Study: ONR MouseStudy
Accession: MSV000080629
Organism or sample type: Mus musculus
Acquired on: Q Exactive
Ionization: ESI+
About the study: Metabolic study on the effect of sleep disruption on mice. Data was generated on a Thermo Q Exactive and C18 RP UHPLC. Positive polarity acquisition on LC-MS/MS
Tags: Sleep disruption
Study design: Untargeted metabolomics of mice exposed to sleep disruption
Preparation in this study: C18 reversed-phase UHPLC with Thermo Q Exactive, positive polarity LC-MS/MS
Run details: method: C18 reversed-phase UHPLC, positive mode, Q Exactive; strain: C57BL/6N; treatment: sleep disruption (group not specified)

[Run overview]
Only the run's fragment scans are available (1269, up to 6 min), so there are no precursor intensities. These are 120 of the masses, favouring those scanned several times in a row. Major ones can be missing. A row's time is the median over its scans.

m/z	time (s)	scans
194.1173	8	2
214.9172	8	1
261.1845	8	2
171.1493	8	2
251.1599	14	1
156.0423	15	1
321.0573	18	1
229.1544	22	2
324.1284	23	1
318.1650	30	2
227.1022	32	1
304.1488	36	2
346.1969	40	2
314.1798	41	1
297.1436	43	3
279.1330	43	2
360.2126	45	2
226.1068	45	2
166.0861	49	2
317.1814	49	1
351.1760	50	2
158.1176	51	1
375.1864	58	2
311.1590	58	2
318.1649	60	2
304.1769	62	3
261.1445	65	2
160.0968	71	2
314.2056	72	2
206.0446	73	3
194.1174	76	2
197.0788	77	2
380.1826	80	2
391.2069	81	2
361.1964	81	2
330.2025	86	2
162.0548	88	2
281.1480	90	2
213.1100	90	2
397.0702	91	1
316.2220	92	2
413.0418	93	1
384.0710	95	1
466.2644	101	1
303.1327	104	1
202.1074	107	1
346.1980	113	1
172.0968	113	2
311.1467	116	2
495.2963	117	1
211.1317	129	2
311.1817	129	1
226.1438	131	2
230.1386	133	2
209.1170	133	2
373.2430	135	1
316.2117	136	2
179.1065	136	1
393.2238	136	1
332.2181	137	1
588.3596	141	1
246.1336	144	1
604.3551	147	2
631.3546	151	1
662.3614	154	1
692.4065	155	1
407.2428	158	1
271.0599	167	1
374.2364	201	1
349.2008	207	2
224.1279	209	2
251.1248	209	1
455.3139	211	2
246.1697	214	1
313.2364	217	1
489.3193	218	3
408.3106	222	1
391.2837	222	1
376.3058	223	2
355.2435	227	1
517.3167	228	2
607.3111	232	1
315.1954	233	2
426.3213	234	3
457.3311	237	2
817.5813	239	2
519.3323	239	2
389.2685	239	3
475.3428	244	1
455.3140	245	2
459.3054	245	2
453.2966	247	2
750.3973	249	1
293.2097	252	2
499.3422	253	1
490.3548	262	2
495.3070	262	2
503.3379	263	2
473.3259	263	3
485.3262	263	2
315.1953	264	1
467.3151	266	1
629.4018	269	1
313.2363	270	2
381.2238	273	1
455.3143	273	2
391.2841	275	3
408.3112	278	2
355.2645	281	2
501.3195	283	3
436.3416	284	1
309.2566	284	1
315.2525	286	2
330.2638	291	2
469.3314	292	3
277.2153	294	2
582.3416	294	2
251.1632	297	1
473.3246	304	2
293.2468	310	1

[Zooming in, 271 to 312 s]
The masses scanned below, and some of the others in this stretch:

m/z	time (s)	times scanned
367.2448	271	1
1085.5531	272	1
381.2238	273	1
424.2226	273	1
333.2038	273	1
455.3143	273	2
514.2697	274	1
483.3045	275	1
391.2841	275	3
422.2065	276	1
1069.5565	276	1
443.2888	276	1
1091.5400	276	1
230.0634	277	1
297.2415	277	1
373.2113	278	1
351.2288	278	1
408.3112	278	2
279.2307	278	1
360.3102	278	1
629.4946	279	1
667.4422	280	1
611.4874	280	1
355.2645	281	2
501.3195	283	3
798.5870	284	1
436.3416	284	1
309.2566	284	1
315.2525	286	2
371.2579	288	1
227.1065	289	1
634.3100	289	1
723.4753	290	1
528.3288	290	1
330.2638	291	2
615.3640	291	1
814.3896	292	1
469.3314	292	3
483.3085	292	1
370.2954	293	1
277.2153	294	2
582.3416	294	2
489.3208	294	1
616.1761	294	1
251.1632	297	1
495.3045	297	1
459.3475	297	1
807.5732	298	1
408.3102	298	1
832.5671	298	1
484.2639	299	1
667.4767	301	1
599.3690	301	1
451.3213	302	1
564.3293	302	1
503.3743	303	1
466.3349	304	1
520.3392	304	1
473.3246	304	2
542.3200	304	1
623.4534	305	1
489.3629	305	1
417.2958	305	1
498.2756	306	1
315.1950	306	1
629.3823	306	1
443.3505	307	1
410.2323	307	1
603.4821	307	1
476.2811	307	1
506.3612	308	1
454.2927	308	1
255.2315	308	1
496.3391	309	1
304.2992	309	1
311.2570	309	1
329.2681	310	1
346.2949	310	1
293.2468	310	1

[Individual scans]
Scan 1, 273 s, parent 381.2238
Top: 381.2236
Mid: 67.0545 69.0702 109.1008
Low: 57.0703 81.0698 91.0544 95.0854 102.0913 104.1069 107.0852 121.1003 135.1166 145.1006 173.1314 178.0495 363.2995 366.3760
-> Fragments with one fitting formula: 109.1008 C8H13+, 107.0852 C8H11+, 81.0698 C6H9+, 69.0702 C5H9+, 67.0545 C5H7+.

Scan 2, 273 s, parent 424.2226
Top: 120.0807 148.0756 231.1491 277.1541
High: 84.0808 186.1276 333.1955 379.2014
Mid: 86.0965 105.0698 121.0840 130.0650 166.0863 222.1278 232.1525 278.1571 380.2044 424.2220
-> Losses from the precursor: CH3NO to 379.2014. Assigned product ions: 231.1491 C14H19N2O+, 120.0807 C8H10N+. Likely formula C24H29N3O4 ([M+H]+, ion C24H30N3O4+). Estimated probability 0.78. Class: Carboxylic acids and derivatives.

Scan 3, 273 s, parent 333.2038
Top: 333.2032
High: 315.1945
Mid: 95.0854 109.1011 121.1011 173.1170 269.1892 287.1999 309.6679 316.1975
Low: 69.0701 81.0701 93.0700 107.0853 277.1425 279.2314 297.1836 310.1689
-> Losses from the precursor: H2O to 315.1945, 2 H2O to 297.1836, CH2O2 to 287.1999, CH2O2 + H2O to 269.1892. Fragments with one fitting formula: 121.1011 C9H13+, 109.1011 C8H13+, 95.0854 C7H11+, 93.0700 C7H9+, 81.0701 C6H9+.

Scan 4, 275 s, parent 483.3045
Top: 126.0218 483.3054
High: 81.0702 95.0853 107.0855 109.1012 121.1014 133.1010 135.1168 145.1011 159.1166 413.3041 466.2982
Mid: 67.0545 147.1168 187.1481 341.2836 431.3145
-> Ion formula probably C28H44NaO5+. Another ion of the same compound would help confirm this. Estimated probability 0.84.

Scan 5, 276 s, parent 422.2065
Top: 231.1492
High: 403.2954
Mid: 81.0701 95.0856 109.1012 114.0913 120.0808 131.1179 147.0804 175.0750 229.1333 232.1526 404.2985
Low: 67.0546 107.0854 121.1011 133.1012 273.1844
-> Peaks explained: 231.1492 C14H19N2O+, 120.0808 C8H10N+, 114.0913 C6H12NO+. Likely formula C24H27N3O4 ([M+H]+, ion C24H28N3O4+). Estimated probability 0.73.

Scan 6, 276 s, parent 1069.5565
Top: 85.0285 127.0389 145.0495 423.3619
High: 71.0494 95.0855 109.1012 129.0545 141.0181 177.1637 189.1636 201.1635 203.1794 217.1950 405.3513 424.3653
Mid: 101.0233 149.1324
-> Likely Soyasaponin bg, CC1=C(O)C(=O)CC(OC2CC(C)(C)CC3C4=CCC5C6(C)CCC(OC7OC(C(=O)O)C(O)C(O)C7OC7OC(CO)C(O)C(O)C7OC7OC(C)C(O)C(O)C7O)C(C)(CO)C6CCC5(C)C4(C)CCC23C)O1 or a close isomer (C54H84O21, [M+H]+). Estimated probability 0.89.
Structure candidates, most likely first: Soyasaponin bg, CC1=C(O)C(=O)CC(OC2CC(C)(C)CC3C4=CCC5C6(C)CCC(OC7OC(C(=O)O)C(O)C(O)C7OC7OC(CO)C(O)C(O)C7OC7OC(C)C(O)C(O)C7O)C(C)(CO)C6CCC5(C)C4(C)CCC23C)O1 as [M+H]+: 21%; Primulic acid, CC1OC(OC2C(OC3CCC4(C)C(CCC5(C)C4CC=C4C6CC(C)(C)CCC6(CO)C(O)CC45C)C3(C)C)OC(C(=O)O)C(OC3OC(COC4OC(CO)C(O)C(O)C4O)C(O)C(O)C3O)C2O)C(O)C(O)C1O as [M+H-2H2O]+: 3%; something else: 76%

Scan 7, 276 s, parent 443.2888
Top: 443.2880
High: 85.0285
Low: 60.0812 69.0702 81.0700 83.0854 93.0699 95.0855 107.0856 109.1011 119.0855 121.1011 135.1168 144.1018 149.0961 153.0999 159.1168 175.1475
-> Likely formula C24H40N2O4 ([M+Na]+, ion C24H40N2NaO4+). Another ion of the same compound would help confirm this. Estimated probability 0.76.

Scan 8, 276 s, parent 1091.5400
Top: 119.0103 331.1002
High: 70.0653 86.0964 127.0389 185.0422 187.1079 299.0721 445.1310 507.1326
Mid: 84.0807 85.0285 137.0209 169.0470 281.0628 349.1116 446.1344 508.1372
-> Elutes with scan 6, and the two masses fit one molecule, C54H84O21, as [M+H]+ there and [M+Na]+ here. Without that clue: Fragments with one fitting formula: 86.0964 C5H12N+, 85.0285 C4H5O2+, 84.0807 C5H10N+, 70.0653 C4H8N+. Possible markers: 86.0964 (leucine or isoleucine immonium), 70.0653 (proline immonium).

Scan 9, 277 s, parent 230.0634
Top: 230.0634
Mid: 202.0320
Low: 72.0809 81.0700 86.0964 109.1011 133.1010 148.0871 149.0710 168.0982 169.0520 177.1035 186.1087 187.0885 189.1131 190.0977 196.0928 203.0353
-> Losses from the precursor: C2H4 to 202.0320. Ion formula C13H12NOS+; adduct and structure open. This scan alone may not settle the call.

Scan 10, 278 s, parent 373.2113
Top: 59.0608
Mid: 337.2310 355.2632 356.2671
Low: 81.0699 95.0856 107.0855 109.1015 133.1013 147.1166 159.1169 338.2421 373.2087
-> Fragments with one fitting formula: 59.0608 C2H7N2+. Ranked ion formulas (unconfirmed): C21H29N2O4+ 0.14.

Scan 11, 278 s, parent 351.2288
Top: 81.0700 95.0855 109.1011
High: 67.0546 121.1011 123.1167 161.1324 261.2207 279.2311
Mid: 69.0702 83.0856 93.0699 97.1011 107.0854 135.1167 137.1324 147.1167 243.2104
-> Fragments with one fitting formula: 123.1167 C9H15+, 109.1011 C8H13+, 95.0855 C7H11+, 81.0700 C6H9+, 67.0546 C5H7+. Ranked ion formulas (unconfirmed): C19H31N2O4+ 0.31.

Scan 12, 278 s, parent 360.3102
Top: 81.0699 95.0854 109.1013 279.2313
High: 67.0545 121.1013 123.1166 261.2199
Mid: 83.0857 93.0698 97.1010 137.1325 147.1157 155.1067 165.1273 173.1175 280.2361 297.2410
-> Fragments: 279.2313 C18H31O2+, 109.1013 C8H13+, 95.0854 C7H11+, 81.0699 C6H9+. Likely formula C20H38O4 ([M+NH4]+, ion C20H42NO4+). Estimated probability 0.88.

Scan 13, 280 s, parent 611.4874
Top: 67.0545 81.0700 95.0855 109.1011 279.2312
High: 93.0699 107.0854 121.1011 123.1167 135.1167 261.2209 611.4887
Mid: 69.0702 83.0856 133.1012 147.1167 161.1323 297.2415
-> Ion formula probably C36H67O7+. Estimated probability 0.77.
Structure candidates for C36H68O8 [M+H-H2O]+, most likely first: CCCCCC=CCC(O)C(O)CCCCCCCC(=O)OC(CCCCCCCC(=O)O)C(O)CCCCCCCCO (in silico): 7%; CCCCCC=CCC(O)C(O)CCCCCCCC(=O)OC(CCCCCCCC(=O)O)C(O)CC(O)CCCCCC (in silico): 6%; something else: 87%

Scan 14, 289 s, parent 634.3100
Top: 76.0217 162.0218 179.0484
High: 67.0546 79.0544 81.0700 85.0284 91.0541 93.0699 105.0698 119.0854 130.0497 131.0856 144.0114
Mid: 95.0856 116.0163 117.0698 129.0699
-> Likely formula C32H47N3O8S ([M+H]+, ion C32H48N3O8S+). Estimated probability 0.85. Class: Carboxylic acids and derivatives.
Structure candidates for C32H47N3O8S [M+H]+, most likely first: CCCCCCC(CCC=CC=CC=CC=CC=CC=CC(=O)O)NC(CCC(=O)NC(CS)C(=O)NCC(=O)O)C(=O)O: 7%; CCCCCCCCCC=CC=CC=C(C=CC=CC=CC(=O)O)NC(CCC(=O)NC(CS)C(=O)NCC(=O)O)C(=O)O: 6%; CCCCCCC(CCC=CC=CC=CC=CC=CC=CC(=O)O)N(CC(=O)O)C(=O)C(CS)NC(=O)CCC(N)C(=O)O: 5%; CCCCCCCCCC=CC=CC=C(C=CC=CC=CC(=O)O)N(CC(=O)O)C(=O)C(CS)NC(=O)CCC(N)C(=O)O: 3%; something else: 79%

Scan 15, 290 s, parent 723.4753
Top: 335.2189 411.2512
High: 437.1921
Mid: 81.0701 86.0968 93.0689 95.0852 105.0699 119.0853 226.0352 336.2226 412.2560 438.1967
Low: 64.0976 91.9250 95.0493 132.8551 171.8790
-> Fragments with one fitting formula: 119.0853 C9H11+, 105.0699 C8H9+, 95.0852 C7H11+, 86.0968 C5H12N+, 81.0701 C6H9+.

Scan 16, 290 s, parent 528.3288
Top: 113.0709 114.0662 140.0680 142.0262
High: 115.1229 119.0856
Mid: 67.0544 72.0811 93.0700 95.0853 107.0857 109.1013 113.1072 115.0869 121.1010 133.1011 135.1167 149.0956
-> Fragments with one fitting formula: 119.0856 C9H11+, 115.1229 C6H15N2+, 113.0709 C5H9N2O+, 109.1013 C8H13+, 72.0811 C4H10N+.

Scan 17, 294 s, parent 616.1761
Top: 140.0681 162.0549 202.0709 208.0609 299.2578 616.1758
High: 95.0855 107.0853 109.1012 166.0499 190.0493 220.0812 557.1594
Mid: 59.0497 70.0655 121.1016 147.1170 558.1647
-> Fragments with one fitting formula: 147.1170 C11H15+, 109.1012 C8H13+, 107.0853 C8H11+, 95.0855 C7H11+, 59.0497 C3H7O+.

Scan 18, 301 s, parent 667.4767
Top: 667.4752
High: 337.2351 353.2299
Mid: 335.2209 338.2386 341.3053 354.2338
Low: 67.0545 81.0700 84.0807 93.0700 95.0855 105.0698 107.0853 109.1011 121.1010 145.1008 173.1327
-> Fragments with one fitting formula: 145.1008 C11H13+, 109.1011 C8H13+, 107.0853 C8H11+, 95.0855 C7H11+, 84.0807 C5H10N+.

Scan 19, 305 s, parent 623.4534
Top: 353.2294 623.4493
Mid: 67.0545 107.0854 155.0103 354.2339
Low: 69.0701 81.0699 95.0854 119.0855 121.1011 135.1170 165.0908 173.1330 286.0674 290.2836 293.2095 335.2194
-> Fragments with one fitting formula: 119.0855 C9H11+, 107.0854 C8H11+, 81.0699 C6H9+, 67.0545 C5H7+.

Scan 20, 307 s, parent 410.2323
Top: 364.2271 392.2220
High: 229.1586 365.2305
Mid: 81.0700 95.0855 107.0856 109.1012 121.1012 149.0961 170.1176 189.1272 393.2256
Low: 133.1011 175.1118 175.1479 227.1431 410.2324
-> Ion formula probably C25H32NO4+. Estimated probability 0.50.

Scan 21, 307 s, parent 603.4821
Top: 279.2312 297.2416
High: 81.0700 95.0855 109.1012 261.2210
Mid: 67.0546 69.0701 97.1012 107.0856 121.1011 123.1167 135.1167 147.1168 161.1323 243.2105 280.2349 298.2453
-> Likely formula C34H66O8 ([M+H]+, ion C34H67O8+). Estimated probability 0.90. Class: Fatty Acyls.

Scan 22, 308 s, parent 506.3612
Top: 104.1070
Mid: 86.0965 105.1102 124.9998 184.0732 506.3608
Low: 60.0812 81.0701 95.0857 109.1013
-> Assigned product ions: 184.0732 C5H15NO4P+, 104.1070 C5H14NO+, 86.0965 C5H12N+. Probably LPC O-18:2, C26H52NO6P, as [M+H]+. Estimated probability 0.77.

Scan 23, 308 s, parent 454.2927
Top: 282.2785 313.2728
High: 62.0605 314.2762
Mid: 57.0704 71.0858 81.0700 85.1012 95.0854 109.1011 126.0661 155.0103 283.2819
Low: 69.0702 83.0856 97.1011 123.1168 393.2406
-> LPE 16:0, C21H44NO7P, [M+H]+; lysophosphatidylethanolamine by its class-specific fragments.

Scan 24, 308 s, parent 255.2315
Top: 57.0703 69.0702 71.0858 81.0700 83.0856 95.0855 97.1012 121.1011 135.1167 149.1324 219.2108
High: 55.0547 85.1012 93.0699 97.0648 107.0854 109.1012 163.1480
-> Assigned product ions: 135.1167 C10H15+, 97.1012 C7H13+, 83.0856 C6H11+, 71.0858 C5H11+, 69.0702 C5H9+, 57.0703 C4H9+. Ion formula C16H31O2+; adduct and structure open. Estimated probability 1.00. Class: Fatty Acyls.

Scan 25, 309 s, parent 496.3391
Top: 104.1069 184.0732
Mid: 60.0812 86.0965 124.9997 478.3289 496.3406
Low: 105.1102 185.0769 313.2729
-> Level 3: LPC 16:0 | C24H50NO7P | [M+H]+. Branching and the place of the chain on the backbone are not determined.

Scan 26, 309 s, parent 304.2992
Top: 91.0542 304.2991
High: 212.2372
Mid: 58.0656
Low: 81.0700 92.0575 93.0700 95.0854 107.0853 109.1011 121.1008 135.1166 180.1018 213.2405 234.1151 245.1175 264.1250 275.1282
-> [M]+ of C21H38N: Benzododecinium, CCCCCCCCCCCC[N+](C)(C)Cc1ccccc1, or an isomer much like it. Estimated probability 0.92. Class: Benzene and substituted derivatives.

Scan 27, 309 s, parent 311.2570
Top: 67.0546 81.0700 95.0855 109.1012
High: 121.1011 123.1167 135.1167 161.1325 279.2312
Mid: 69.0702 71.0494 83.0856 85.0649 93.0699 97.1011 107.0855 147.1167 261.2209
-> Fragment formulas: 123.1167 C9H15+, 121.1011 C9H13+, 109.1012 C8H13+, 95.0855 C7H11+, 81.0700 C6H9+, 67.0546 C5H7+. Ion formula C19H35O3+; adduct and structure open. Estimated probability 1.00. Class: Fatty Acyls.

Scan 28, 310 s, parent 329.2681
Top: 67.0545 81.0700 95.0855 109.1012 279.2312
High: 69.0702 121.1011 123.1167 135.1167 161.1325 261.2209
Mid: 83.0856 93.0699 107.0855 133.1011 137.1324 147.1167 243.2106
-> Likely formula C19H36O4 ([M+H]+, ion C19H37O4+). Estimated probability 0.86.

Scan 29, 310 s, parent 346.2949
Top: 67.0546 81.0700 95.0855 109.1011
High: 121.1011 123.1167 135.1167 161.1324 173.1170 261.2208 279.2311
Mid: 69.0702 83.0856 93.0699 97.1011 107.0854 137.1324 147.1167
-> Comes out with scan 28, and together they fit one molecule, C19H36O4, as [M+H]+ there and [M+NH4]+ here. The ion is then C19H40NO4+.

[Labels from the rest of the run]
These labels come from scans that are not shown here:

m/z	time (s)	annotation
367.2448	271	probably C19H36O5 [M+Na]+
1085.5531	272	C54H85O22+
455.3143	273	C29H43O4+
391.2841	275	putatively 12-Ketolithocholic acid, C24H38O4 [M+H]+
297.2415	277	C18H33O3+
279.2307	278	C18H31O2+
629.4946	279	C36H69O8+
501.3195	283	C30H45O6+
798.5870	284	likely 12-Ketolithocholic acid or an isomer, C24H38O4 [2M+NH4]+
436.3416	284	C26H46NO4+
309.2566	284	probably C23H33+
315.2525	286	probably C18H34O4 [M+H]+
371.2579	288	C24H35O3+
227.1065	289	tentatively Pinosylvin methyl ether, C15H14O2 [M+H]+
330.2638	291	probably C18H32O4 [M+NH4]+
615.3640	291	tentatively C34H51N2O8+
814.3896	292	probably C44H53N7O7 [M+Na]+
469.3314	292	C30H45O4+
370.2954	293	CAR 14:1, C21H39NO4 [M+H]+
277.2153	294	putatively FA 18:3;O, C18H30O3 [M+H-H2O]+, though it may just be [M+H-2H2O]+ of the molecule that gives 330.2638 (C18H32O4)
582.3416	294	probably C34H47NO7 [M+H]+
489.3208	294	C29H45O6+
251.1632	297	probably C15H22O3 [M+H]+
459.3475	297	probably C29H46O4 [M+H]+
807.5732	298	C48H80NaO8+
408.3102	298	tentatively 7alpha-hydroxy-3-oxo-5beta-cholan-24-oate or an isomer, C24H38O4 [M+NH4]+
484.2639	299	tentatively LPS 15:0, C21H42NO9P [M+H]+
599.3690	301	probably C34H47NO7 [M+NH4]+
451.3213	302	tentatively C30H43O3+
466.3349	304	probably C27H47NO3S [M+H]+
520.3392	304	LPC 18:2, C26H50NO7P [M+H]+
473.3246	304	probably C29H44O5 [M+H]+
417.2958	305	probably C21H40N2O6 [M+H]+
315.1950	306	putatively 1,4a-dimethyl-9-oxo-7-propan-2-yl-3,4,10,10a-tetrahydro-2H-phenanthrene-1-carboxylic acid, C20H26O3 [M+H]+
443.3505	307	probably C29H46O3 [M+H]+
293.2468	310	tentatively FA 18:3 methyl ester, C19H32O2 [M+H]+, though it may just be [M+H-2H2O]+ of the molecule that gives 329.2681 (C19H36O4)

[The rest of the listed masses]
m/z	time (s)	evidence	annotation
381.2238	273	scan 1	unknown
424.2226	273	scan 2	probably C24H29N3O4 [M+H]+
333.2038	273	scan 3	unknown
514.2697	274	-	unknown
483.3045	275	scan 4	tentatively C28H44NaO5+
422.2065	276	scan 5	probably C24H27N3O4 [M+H]+
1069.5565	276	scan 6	likely Soyasaponin bg or an isomer, C54H84O21 [M+H]+
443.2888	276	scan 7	probably C24H40N2O4 [M+Na]+
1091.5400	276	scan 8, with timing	probably [M+Na]+ of the molecule that gives 1069.5565 (likely Soyasaponin bg or an isomer)
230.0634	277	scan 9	probably C13H12NOS+
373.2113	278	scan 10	unknown
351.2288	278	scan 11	unknown
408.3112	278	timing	probably [M+NH4]+ of the molecule that gives 391.2841 (putatively 12-Ketolithocholic acid)
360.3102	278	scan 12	probably C20H38O4 [M+NH4]+
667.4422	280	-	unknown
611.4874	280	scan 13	tentatively C36H67O7+
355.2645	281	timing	probably [M+H-2H2O]+ of the molecule that gives 798.5870 (likely 12-Ketolithocholic acid or an isomer)
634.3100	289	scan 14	probably C32H47N3O8S [M+H]+
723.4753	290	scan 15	unknown
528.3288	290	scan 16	unknown
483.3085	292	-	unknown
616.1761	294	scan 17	unknown
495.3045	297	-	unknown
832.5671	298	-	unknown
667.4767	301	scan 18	unknown
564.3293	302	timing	probably [M+H-H2O]+ of the molecule that gives 599.3690 (C34H47NO7)
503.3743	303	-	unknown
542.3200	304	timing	probably [M+Na]+ of the molecule that gives 520.3392 (LPC 18:2)
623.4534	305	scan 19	unknown
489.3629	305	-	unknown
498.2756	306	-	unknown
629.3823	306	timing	probably [2M+H]+ of the molecule that gives 315.1950 (C20H26O3)
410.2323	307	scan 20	tentatively C25H32NO4+
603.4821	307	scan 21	probably C34H66O8 [M+H]+
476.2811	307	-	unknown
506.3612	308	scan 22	likely LPC O-18:2, C26H52NO6P [M+H]+
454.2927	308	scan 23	LPE 16:0, C21H44NO7P [M+H]+
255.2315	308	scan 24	C16H31O2+
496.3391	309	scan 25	LPC 16:0, C24H50NO7P [M+H]+
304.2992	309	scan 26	Benzododecinium or an isomer, C21H38N [M]+, usually a lab contaminant
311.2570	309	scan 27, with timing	probably [M+H-H2O]+ of the molecule that gives 329.2681 (C19H36O4)
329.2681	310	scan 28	probably C19H36O4 [M+H]+
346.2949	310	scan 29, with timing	probably [M+NH4]+ of the molecule that gives 329.2681 (C19H36O4)

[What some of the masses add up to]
- At 275 s, 2 masses probably come from one molecule, putatively 12-Ketolithocholic acid (C24H38O4): 391.2841 [M+H]+ and 408.3112 [M+NH4]+.
- At 276 s, 2 masses probably come from one molecule, likely Soyasaponin bg or an isomer (C54H84O21): 1069.5565 [M+H]+ and 1091.5400 [M+Na]+.
- At 284 s, 2 masses probably come from one molecule, likely 12-Ketolithocholic acid or an isomer (C24H38O4): 798.5870 [2M+NH4]+ and 355.2645 [M+H-2H2O]+.
- At 301 s, 2 masses probably come from one molecule, C34H47NO7: 599.3690 [M+NH4]+ and 564.3293 [M+H-H2O]+.
- At 304 s, 2 masses probably come from one molecule, LPC 18:2 (C26H50NO7P): 520.3392 [M+H]+ and 542.3200 [M+Na]+.
- At 306 s, 2 masses probably come from one molecule, putatively 1,4a-dimethyl-9-oxo-7-propan-2-yl-3,4,10,10a-tetrahydro-2H-phenanthrene-1-carboxylic acid (C20H26O3): 315.1950 [M+H]+ and 629.3823 [2M+H]+.
- At 310 s, 3 masses probably come from one molecule, C19H36O4: 329.2681 [M+H]+, 346.2949 [M+NH4]+ and 311.2570 [M+H-H2O]+.